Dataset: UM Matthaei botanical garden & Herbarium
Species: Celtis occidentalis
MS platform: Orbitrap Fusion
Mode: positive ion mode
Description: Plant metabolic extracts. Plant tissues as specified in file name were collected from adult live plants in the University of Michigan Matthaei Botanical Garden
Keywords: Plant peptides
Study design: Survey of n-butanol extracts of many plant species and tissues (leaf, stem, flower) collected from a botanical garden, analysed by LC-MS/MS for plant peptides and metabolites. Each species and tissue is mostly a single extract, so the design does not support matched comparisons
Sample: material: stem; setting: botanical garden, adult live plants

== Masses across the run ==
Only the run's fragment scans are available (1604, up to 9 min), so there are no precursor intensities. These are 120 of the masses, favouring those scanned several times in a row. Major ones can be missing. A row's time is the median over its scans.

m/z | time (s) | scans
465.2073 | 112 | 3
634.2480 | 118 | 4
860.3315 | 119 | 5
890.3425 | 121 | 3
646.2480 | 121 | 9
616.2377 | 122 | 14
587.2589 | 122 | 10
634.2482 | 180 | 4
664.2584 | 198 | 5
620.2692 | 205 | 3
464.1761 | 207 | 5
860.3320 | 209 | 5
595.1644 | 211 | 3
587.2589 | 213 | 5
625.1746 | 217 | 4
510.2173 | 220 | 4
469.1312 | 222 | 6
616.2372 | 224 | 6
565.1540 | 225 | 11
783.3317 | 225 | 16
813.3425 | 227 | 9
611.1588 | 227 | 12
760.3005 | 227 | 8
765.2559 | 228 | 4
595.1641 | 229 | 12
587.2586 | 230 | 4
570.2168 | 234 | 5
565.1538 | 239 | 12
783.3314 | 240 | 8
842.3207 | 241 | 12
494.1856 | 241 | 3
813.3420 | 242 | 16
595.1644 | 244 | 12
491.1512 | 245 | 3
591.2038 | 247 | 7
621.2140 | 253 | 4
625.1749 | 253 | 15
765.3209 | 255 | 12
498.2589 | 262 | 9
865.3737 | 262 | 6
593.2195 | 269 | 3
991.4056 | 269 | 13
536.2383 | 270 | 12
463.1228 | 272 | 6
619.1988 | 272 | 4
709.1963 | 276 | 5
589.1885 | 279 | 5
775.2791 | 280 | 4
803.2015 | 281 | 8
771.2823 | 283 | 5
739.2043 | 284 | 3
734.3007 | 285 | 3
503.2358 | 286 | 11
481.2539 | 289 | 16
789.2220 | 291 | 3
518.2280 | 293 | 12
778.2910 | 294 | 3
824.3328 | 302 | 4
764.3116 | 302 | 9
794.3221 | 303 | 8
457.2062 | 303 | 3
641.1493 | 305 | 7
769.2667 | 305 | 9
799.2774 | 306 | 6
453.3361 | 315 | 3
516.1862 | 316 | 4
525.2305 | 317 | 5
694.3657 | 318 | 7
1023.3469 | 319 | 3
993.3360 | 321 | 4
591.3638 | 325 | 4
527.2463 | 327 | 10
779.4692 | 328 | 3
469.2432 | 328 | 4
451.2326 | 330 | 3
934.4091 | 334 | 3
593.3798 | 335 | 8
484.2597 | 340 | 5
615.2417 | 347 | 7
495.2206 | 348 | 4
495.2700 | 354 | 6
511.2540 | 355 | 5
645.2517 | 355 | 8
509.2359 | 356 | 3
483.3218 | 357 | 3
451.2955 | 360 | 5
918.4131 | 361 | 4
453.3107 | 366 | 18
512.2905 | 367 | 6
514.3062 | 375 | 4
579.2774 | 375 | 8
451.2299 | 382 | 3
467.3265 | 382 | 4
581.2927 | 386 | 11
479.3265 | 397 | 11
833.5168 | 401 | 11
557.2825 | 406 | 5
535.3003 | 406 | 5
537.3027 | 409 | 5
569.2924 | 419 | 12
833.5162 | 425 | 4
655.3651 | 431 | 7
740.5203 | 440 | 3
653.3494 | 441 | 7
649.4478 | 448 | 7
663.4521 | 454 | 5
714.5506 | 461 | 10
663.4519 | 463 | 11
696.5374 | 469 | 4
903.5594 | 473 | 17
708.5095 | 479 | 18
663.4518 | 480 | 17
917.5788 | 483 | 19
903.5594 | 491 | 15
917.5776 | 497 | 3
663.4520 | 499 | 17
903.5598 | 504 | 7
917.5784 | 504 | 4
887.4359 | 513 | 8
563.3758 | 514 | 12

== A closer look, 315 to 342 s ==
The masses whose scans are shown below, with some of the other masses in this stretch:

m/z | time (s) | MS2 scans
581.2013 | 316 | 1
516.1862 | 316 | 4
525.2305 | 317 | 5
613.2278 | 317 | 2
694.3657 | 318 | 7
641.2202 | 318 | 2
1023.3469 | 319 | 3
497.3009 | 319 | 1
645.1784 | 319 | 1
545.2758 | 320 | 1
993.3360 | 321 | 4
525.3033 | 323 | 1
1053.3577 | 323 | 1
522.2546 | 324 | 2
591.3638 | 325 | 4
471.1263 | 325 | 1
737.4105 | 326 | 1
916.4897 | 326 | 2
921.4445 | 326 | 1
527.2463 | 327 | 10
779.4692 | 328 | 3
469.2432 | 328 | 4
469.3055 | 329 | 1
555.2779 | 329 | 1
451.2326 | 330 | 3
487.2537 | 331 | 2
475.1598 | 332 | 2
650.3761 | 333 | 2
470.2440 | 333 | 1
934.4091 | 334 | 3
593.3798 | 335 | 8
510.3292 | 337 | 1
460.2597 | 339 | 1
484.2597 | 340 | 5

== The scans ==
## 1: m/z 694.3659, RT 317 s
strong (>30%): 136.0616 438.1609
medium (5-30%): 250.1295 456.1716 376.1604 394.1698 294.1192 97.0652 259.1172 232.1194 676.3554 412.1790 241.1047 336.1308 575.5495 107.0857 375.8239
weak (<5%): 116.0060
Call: Ion C40H46F2N7O2+; neutral C40H45F2N7O2, RDBE 21; structure open.
Fragment ions:
676.3554 C40H44F2N7O+ (loss of H2O)
456.1716 C30H22N3O2+
438.1609 C27H21FN3O2+
376.1604 C23H20F2N3+
336.1308 C20H16F2N3+
294.1192 C15H16F2N2O2+•
250.1295 C11H16N5O2+
241.1047 C13H15F2O2+
136.0616 C5H6N5+
116.0060 C3F2N3+
107.0857 C8H11+
97.0652 C6H9O+

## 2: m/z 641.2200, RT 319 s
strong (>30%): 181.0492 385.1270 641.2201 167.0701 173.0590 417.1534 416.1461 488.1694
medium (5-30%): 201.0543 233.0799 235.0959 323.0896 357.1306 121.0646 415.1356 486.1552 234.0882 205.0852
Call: Best ion formula, uncertain: C33H37O13+.
Fragment ions:
641.2201 C33H37O13+ (precursor)
488.1694 C25H28O10+•
417.1534 C22H25O8+
416.1461 C22H24O8+•
385.1270 C21H21O7+
235.0959 C13H15O4+
234.0882 C13H14O4+•
233.0799 C13H13O4+
205.0852 C12H13O3+
201.0543 C12H9O3+
181.0492 C9H9O4+
173.0590 C11H9O2+
167.0701 C9H11O3+
121.0646 C8H9O+

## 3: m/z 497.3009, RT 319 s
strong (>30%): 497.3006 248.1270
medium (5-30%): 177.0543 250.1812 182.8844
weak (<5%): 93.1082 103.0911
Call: Best ion formula, uncertain: C29H41N2O5+.

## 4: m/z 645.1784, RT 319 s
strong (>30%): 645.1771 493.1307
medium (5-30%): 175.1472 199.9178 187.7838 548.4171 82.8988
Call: Best ion formula, uncertain: C29H34NaO15+.
Fragment ions:
645.1771 C29H34NaO15+ (precursor)
493.1307 C21H26NaO12+

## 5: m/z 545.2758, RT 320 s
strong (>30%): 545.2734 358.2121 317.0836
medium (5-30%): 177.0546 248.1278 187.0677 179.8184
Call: Best ion formula, uncertain: C27H43O11+. The selected precursor is its M+2 isotope peak.

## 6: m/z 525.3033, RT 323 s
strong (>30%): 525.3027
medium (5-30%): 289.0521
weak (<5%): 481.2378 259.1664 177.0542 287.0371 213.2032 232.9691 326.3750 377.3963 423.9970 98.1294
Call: Ion C26H46NaO9+, likely [M+Na]+ of C26H46O9; structure open.
Fragment ions:
525.3027 C26H46NaO9+ (precursor)
289.0521 C9H14NaO9+
287.0371 C9H12NaO9+
259.1664 C15H24NaO2+
177.0542 C10H9O3+

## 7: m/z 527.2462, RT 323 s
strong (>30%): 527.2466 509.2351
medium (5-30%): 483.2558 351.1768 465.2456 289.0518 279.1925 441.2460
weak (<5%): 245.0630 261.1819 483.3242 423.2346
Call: Ion C24H40NaO11+, likely [M+Na]+ of C24H40O11; structure open.
Fragment ions:
527.2466 C24H40NaO11+ (precursor)
509.2351 C24H38NaO10+ (loss of H2O)
483.2558 C23H40NaO9+ (loss of CO2)
465.2456 C23H38NaO8+ (loss of CH2O3)
441.2460 C21H38NaO8+ (loss of C3H2O3)
351.1768 C17H28NaO6+
289.0518 C9H14NaO9+
279.1925 C15H28NaO3+
261.1819 C15H26NaO2+
245.0630 C8H14NaO7+

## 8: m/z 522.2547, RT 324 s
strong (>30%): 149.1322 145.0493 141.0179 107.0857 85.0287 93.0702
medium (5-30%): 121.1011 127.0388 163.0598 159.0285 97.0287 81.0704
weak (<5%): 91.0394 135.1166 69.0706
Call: Ion C23H40NO12+, likely [M+NH4]+ of C23H36O12; structure open.
Fragment ions:
163.0598 C6H11O5+
159.0285 C6H7O5+
149.1322 C11H17+
145.0493 C6H9O4+
141.0179 C6H5O4+
135.1166 C10H15+
127.0388 C6H7O3+
121.1011 C9H13+
107.0857 C8H11+
97.0287 C5H5O2+
93.0702 C7H9+
91.0394 C3H7O3+
85.0287 C4H5O2+
81.0704 C6H9+

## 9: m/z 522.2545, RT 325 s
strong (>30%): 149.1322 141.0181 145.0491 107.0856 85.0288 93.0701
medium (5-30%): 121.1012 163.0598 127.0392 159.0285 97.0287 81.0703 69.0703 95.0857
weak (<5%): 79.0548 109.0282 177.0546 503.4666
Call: Ion C23H40NO12+, likely [M+NH4]+ of C23H36O12; structure open.
Fragment ions:
177.0546 C10H9O3+
163.0598 C6H11O5+
159.0285 C6H7O5+
149.1322 C11H17+
145.0491 C6H9O4+
141.0181 C6H5O4+
127.0392 C6H7O3+
121.1012 C9H13+
109.0282 C6H5O2+
107.0856 C8H11+
97.0287 C5H5O2+
95.0857 C7H11+
93.0701 C7H9+
85.0288 C4H5O2+
81.0703 C6H9+
79.0548 C6H7+
69.0703 C5H9+

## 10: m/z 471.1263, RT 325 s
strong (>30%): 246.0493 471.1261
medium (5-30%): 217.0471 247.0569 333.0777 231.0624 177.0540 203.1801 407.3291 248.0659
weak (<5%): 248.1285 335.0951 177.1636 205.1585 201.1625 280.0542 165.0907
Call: Ion C22H24NaO10+, likely [M+Na]+ of C22H24O10; structure open.
Fragment ions:
471.1261 C22H24NaO10+ (precursor)
333.0777 C20H13O5+
247.0569 C11H12NaO5+
246.0493 C11H11NaO5+•
231.0624 C11H12NaO4+
217.0471 C10H10NaO4+
177.0540 C10H9O3+

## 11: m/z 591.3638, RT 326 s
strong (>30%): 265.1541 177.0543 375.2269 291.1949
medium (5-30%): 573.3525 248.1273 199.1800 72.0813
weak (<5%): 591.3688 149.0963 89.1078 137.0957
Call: Ion C32H51N2O8+, likely [M+H]+ of C32H50N2O8; structure open.
Fragment ions:
591.3688 C32H51N2O8+ (precursor)
573.3525 C32H49N2O7+ (loss of H2O)
375.2269 C21H31N2O4+
291.1949 C18H27O3+
265.1541 C14H21N2O3+
248.1273 C14H18NO3+
199.1800 C11H23N2O+
177.0543 C10H9O3+
72.0813 C4H10N+

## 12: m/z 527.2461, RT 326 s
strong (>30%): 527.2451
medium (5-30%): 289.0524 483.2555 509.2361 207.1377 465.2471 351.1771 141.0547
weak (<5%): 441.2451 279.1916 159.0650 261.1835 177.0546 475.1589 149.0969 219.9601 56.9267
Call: The ion is C24H40NaO11+.
Fragment ions:
527.2451 C24H40NaO11+ (precursor)
509.2361 C24H38NaO10+ (loss of H2O)
483.2555 C23H40NaO9+ (loss of CO2)
465.2471 C23H38NaO8+ (loss of CH2O3)
441.2451 C21H38NaO8+ (loss of C3H2O3)
351.1771 C17H28NaO6+
289.0524 C9H14NaO9+
261.1835 C15H26NaO2+
207.1377 C13H19O2+
177.0546 C10H9O3+
159.0650 C7H11O4+
149.0969 C10H13O+
141.0547 C7H9O3+

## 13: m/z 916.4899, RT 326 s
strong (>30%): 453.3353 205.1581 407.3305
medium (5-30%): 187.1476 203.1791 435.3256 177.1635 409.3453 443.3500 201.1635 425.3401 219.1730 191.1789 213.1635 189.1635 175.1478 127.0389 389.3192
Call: Ion C45H74NO18+, likely [M+NH4]+ of C45H70O18; structure open.
Fragment ions:
453.3353 C30H45O3+
435.3256 C30H43O2+
425.3401 C29H45O2+
409.3453 C29H45O+
407.3305 C29H43O+
389.3192 C29H41+
213.1635 C16H21+
205.1581 C14H21O+
203.1791 C15H23+
201.1635 C15H21+
191.1789 C14H23+
189.1635 C14H21+
187.1476 C14H19+
177.1635 C13H21+
175.1478 C13H19+
127.0389 C6H7O3+

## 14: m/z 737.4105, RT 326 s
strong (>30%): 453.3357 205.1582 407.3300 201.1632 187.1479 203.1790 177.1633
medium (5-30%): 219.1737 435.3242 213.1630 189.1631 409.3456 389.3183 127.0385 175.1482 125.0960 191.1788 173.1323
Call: Ion C39H61O13+, likely [M+H]+ of C39H60O13; structure open.
Fragment ions:
453.3357 C30H45O3+
435.3242 C30H43O2+
409.3456 C29H45O+
407.3300 C29H43O+
219.1737 C15H23O+
213.1630 C16H21+
205.1582 C14H21O+
203.1790 C15H23+
201.1632 C15H21+
191.1788 C14H23+
189.1631 C14H21+
187.1479 C14H19+
177.1633 C13H21+
175.1482 C13H19+
173.1323 C13H17+
127.0385 C6H7O3+
125.0960 C8H13O+

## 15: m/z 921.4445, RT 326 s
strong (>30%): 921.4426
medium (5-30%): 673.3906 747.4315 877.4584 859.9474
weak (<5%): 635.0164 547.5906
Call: Elutes with scan 13, and together they fit one molecule, C45H70O18, as [M+NH4]+ there and [M+Na]+ here. The ion is then C45H70NaO18+.
Fragment ions:
921.4426 C45H70NaO18+ (precursor)
877.4584 C44H70NaO16+ (loss of CO2)
673.3906 C36H58NaO10+

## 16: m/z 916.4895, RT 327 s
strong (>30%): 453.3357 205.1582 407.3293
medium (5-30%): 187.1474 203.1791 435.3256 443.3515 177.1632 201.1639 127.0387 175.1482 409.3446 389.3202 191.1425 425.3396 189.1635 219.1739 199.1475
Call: Ion C45H74NO18+, likely [M+NH4]+ of C45H70O18; structure open.
Fragment ions:
453.3357 C30H45O3+
443.3515 C29H47O3+
435.3256 C30H43O2+
425.3396 C29H45O2+
407.3293 C29H43O+
389.3202 C29H41+
219.1739 C15H23O+
205.1582 C14H21O+
203.1791 C15H23+
201.1639 C15H21+
199.1475 C15H19+
191.1425 C13H19O+
189.1635 C14H21+
187.1474 C14H19+
177.1632 C13H21+
175.1482 C13H19+
127.0387 C6H7O3+

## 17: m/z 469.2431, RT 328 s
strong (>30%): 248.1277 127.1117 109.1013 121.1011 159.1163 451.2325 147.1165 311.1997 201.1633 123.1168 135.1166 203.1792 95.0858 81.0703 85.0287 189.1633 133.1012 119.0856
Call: Best ion formula, uncertain: C24H37O9+. Another ion of the same compound would help confirm this.
Fragment ions:
451.2325 C24H35O8+ (loss of H2O)
311.1997 C21H27O2+
203.1792 C15H23+
201.1633 C15H21+
189.1633 C14H21+
159.1163 C12H15+
147.1165 C11H15+
135.1166 C10H15+
133.1012 C10H13+
127.1117 C8H15O+
123.1168 C9H15+
121.1011 C9H13+
119.0856 C9H11+
109.1013 C8H13+
95.0858 C7H11+
85.0287 C4H5O2+
81.0703 C6H9+

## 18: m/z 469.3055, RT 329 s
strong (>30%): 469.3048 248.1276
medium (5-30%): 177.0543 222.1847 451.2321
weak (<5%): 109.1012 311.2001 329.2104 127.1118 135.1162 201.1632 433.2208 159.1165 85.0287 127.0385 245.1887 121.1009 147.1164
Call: By mass alone: 159.1165 C12H15+, 147.1164 C11H15+, 135.1162 C10H15+, 121.1009 C9H13+, 109.1012 C8H13+, 85.0287 C4H5O2+. Candidate ion formulas, none certain: C28H41N2O4+ 0.39. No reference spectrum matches.

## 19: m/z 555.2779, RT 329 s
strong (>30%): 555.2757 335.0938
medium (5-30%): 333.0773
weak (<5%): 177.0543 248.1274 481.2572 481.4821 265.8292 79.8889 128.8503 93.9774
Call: Ion C26H44NaO11+, likely [M+Na]+ of C26H44O11; structure open. A better scan would help confirm this.
Fragment ions:
555.2757 C26H44NaO11+ (precursor)
335.0938 C11H20NaO10+
177.0543 C10H9O3+

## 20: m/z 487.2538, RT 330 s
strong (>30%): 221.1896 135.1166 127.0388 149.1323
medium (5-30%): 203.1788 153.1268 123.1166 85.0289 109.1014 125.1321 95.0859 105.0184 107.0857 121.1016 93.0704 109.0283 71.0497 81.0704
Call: The ion is C24H39O10+.
Fragment ions:
221.1896 C15H25O+
203.1788 C15H23+
153.1268 C10H17O+
149.1323 C11H17+
135.1166 C10H15+
127.0388 C6H7O3+
125.1321 C9H17+
123.1166 C9H15+
121.1016 C9H13+
109.1014 C8H13+
109.0283 C6H5O2+
107.0857 C8H11+
105.0184 C3H5O4+
95.0859 C7H11+
93.0704 C7H9+
85.0289 C4H5O2+
81.0704 C6H9+
71.0497 C4H7O+

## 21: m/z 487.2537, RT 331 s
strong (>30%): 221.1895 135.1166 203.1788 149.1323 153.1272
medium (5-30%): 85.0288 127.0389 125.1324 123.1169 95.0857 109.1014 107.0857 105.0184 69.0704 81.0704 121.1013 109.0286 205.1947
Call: The ion is C24H39O10+.
Fragment ions:
221.1895 C15H25O+
205.1947 C15H25+
203.1788 C15H23+
153.1272 C10H17O+
149.1323 C11H17+
135.1166 C10H15+
127.0389 C6H7O3+
125.1324 C9H17+
123.1169 C9H15+
121.1013 C9H13+
109.1014 C8H13+
109.0286 C6H5O2+
107.0857 C8H11+
105.0184 C3H5O4+
95.0857 C7H11+
85.0288 C4H5O2+
81.0704 C6H9+
69.0704 C5H9+

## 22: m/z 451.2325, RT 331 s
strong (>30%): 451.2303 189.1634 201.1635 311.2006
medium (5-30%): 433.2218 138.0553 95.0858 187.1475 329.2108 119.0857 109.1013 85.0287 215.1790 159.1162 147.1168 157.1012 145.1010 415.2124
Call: Best ion formula, uncertain: C24H35O8+.
Fragment ions:
451.2303 C24H35O8+ (precursor)
433.2218 C24H33O7+ (loss of H2O)
415.2124 C24H31O6+ (loss of 2 H2O)
329.2108 C21H29O3+
311.2006 C21H27O2+
215.1790 C16H23+
201.1635 C15H21+
189.1634 C14H21+
187.1475 C14H19+
159.1162 C12H15+
157.1012 C12H13+
147.1168 C11H15+
145.1010 C11H13+
119.0857 C9H11+
109.1013 C8H13+
95.0858 C7H11+
85.0287 C4H5O2+

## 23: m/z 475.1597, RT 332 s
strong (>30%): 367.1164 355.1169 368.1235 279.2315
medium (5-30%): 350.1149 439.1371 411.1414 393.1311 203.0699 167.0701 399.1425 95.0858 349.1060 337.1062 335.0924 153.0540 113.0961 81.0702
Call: Best ion formula, uncertain: C24H27O10+.
Fragment ions:
439.1371 C24H23O8+ (loss of 2 H2O)
399.1425 C22H23O7+ (loss of C2H4O3)
367.1164 C21H19O6+
355.1169 C20H19O6+
350.1149 C21H18O5+•
349.1060 C21H17O5+
337.1062 C20H17O5+
203.0699 C12H11O3+
167.0701 C9H11O3+
153.0540 C8H9O3+
113.0961 C7H13O+
95.0858 C7H11+
81.0702 C6H9+

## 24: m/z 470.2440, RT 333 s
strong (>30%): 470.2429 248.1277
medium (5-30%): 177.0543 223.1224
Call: Candidate ion formulas, none certain: C29H32N3O3+ 0.41. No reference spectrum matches.

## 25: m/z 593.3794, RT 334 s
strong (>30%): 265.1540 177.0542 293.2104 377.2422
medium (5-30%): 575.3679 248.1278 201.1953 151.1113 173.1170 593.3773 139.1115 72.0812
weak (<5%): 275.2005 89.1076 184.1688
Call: Ion C32H53N2O8+, likely [M+H]+ of C32H52N2O8; structure open.
Fragment ions:
593.3773 C32H53N2O8+ (precursor)
575.3679 C32H51N2O7+ (loss of H2O)
377.2422 C21H33N2O4+
293.2104 C18H29O3+
275.2005 C18H27O2+
265.1540 C14H21N2O3+
248.1278 C14H18NO3+
177.0542 C10H9O3+
173.1170 C9H17O3+
151.1113 C10H15O+
139.1115 C9H15O+
89.1076 C4H13N2+
72.0812 C4H10N+

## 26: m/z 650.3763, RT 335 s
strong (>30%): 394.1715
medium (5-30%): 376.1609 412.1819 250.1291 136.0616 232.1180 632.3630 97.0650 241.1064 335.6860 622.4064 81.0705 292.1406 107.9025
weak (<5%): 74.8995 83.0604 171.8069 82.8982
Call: Candidate ion formulas, none certain: C31H56NO13+ 0.83. Assuming C31H56NO13+: peaks explained: 632.3630 C31H54NO12+, 412.1819 C16H30NO11+, 394.1715 C16H28NO10+, 376.1609 C16H26NO9+, 292.1406 C12H22NO7+, 250.1291 C10H20NO6+, 241.1064 C12H17O5+, 232.1180 C10H18NO5+, 97.0650 C6H9O+, 81.0705 C6H9+. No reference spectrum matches.

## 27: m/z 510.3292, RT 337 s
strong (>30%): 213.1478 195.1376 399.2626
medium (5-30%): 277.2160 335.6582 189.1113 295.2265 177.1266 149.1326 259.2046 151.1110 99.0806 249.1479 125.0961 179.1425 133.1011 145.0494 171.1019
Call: The ion is C24H48NO10+.
Fragment ions:
399.2626 C21H37NO6+•
277.2160 C18H29O2+
259.2046 C18H27O+
249.1479 C15H21O3+
213.1478 C12H21O3+
195.1376 C12H19O2+
189.1113 C9H17O4+
179.1425 C12H19O+
177.1266 C12H17O+
171.1019 C9H15O3+
151.1110 C10H15O+
149.1326 C11H17+
145.0494 C6H9O4+
133.1011 C10H13+
125.0961 C8H13O+
99.0806 C6H11O+

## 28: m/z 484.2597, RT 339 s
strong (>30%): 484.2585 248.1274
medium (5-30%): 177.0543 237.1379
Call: Candidate ion formulas, none certain: C30H34N3O3+ 0.20. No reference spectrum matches.

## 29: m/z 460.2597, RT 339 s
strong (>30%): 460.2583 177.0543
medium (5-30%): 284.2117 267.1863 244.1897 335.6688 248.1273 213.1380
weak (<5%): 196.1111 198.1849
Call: Best ion formula, uncertain: C28H34N3O3+.
Chance of each structure for C28H33N3O3 [M+H]+:
COc1cc(C=CC(=O)NCCCCCNc2c3c(nc4ccccc24)CCCC3)ccc1O (14%)
other (86%)
Fragment ions:
460.2583 C28H34N3O3+ (precursor)
284.2117 C18H26N3+
267.1863 C18H23N2+
248.1273 C14H18NO3+
244.1897 C13H26NO3+
213.1380 C14H17N2+
198.1849 C12H24NO+
177.0543 C10H9O3+

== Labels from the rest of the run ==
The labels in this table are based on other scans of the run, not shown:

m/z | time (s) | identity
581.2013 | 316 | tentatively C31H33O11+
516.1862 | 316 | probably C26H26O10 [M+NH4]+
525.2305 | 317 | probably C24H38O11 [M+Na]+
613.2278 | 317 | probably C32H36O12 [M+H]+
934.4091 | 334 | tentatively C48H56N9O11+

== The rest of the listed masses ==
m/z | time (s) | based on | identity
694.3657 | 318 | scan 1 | C40H46F2N7O2+
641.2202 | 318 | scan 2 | tentatively C33H37O13+
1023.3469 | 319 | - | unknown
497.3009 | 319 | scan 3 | tentatively C29H41N2O5+
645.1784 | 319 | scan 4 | tentatively C29H34NaO15+
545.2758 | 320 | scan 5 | perhaps an isotope peak of C27H43O11+
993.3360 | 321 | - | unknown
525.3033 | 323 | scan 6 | probably C26H46O9 [M+Na]+
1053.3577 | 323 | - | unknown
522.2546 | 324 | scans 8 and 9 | probably C23H36O12 [M+NH4]+
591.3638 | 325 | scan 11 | probably C32H50N2O8 [M+H]+
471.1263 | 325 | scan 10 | probably C22H24O10 [M+Na]+
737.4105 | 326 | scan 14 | probably C39H60O13 [M+H]+
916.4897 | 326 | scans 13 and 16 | probably C45H70O18 [M+NH4]+
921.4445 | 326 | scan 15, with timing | probably [M+Na]+ of the molecule that gives 916.4897 (C45H70O18)
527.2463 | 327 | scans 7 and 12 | probably C24H40O11 [M+Na]+
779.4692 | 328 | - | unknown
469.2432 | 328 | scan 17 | tentatively C24H37O9+
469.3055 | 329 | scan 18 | unknown
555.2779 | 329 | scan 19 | probably C26H44O11 [M+Na]+
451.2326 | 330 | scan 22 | tentatively C24H35O8+
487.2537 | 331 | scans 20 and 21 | C24H39O10+
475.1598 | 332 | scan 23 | tentatively C24H27O10+
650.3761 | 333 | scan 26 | unknown
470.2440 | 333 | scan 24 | unknown
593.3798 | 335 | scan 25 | probably C32H52N2O8 [M+H]+
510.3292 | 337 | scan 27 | C24H48NO10+
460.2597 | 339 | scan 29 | tentatively C28H34N3O3+
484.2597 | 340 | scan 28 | unknown

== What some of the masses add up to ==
- At 326 s, 2 masses probably come from one molecule, C45H70O18: 916.4897 [M+NH4]+ and 921.4445 [M+Na]+.